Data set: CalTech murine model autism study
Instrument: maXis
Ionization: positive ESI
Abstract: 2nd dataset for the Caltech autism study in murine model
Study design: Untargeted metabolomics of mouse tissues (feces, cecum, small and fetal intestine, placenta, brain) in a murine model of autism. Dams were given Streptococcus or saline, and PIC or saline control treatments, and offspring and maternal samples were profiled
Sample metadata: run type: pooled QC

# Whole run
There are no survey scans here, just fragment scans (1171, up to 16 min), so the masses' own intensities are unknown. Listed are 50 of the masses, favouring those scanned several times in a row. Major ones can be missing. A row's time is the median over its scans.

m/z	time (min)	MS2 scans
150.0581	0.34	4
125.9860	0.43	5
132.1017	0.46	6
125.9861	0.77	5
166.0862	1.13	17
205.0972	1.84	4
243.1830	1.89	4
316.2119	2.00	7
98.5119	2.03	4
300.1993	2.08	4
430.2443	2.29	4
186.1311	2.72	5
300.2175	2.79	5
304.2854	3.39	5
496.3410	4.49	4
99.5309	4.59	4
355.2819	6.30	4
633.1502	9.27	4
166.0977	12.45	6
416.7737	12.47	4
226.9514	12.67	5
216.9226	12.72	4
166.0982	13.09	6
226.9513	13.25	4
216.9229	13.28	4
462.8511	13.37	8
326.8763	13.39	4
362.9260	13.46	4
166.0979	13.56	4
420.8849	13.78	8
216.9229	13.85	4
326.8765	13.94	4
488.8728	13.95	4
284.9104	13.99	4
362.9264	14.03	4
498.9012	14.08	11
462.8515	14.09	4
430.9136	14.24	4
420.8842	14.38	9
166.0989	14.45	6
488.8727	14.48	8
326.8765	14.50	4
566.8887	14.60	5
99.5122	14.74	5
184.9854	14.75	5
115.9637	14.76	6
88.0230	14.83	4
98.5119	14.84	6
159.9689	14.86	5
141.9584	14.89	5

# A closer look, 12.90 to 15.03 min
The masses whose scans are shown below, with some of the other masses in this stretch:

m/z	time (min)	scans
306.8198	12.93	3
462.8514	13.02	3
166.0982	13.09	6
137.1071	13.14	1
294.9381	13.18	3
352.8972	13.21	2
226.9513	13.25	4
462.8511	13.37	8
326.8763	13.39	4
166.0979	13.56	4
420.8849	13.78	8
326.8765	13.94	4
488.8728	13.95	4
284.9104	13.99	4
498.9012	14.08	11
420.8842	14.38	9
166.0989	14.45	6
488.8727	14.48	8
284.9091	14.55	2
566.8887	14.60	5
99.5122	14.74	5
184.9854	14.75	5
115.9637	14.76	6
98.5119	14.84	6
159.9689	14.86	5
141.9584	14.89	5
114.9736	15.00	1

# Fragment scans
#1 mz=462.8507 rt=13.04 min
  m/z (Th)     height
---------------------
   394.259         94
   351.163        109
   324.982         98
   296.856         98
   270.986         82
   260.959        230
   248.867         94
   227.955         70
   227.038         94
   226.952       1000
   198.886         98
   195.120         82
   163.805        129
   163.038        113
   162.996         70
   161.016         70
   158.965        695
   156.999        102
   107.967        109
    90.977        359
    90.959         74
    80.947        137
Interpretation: Reads as inorganic or metal-containing ion. A better scan would help confirm this. Confidence 0.62.

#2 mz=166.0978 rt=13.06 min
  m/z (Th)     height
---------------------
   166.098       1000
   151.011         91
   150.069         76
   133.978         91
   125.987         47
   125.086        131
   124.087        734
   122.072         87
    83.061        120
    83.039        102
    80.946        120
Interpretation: Ion formula probably C8H12N3O+. A better scan would help confirm this. Confidence 0.72.
Assigned peaks: 166.098 = C8H12N3O+ (precursor); 124.087 = C6H10N3+ (C2H2O lost); 122.072 = C6H8N3+ (C2H4O lost); 83.061 = C4H7N2+ (C4H5NO lost)

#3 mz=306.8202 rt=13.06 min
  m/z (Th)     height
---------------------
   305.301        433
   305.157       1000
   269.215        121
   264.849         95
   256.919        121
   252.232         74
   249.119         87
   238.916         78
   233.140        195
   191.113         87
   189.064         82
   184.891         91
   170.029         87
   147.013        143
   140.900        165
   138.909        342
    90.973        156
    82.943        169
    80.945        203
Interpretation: Reads as inorganic or metal-containing ion. A better scan would help confirm this. Confidence 0.77.

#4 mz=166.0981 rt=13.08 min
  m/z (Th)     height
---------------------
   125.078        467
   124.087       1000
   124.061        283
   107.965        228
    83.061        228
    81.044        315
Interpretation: Precursor loses C2H2O to 124.087. No confident formula. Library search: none.

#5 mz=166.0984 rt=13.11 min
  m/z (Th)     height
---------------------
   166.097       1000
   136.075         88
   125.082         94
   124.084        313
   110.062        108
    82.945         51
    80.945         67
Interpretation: Ion formula probably C8H12N3O+. A better scan would help confirm this.

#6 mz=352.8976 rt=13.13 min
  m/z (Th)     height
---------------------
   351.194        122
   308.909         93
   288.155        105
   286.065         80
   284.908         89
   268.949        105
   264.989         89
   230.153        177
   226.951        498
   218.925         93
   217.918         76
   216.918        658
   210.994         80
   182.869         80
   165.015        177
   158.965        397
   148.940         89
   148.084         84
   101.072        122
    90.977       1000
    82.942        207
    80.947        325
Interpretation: Reads as inorganic or metal-containing ion. Confidence 0.80.

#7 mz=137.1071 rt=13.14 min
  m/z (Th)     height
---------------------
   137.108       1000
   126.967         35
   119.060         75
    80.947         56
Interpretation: Likely formula C8H12N2 ([M+H]+, ion C8H13N2+).

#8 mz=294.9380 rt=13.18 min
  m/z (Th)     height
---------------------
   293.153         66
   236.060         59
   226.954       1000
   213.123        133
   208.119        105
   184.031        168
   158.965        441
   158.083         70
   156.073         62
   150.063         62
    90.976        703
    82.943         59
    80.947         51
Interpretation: Reads as salt cluster ion. Confidence 0.80.

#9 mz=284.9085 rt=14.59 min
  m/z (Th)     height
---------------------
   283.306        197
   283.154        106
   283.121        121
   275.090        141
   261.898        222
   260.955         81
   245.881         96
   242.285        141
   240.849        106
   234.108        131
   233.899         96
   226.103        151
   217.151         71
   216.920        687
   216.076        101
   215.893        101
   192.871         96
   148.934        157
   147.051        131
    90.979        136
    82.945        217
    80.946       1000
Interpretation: Ion formula probably C8HN2O4S3+. Some main peaks are unassigned, so the spectrum may be mixed.

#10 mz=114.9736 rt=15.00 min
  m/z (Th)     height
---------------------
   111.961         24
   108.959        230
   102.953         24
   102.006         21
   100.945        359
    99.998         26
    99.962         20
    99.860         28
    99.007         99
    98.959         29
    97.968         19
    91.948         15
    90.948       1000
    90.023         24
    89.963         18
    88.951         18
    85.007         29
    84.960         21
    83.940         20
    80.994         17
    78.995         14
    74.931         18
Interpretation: Reads as inorganic or metal-containing ion. Confidence 0.80.

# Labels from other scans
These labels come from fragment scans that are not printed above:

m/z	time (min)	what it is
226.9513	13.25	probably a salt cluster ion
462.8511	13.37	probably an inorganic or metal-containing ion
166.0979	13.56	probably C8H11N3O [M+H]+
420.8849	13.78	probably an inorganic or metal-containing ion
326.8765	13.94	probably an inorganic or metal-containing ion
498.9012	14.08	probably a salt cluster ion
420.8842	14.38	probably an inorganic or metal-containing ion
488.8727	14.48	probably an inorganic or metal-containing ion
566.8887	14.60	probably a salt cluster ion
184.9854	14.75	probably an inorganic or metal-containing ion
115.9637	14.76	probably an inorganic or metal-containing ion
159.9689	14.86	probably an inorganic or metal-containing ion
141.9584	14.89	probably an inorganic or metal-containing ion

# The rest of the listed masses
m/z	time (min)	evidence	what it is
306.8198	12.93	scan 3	probably an inorganic or metal-containing ion
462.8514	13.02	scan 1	probably an inorganic or metal-containing ion
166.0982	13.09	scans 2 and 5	tentatively C8H12N3O+
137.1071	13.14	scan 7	probably C8H12N2 [M+H]+
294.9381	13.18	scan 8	probably a salt cluster ion
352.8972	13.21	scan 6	probably an inorganic or metal-containing ion
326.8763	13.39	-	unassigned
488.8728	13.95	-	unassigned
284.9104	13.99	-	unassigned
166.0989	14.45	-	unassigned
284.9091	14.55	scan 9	tentatively C8HN2O4S3+ (the spectrum may be mixed)
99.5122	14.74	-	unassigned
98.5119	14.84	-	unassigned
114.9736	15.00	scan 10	probably an inorganic or metal-containing ion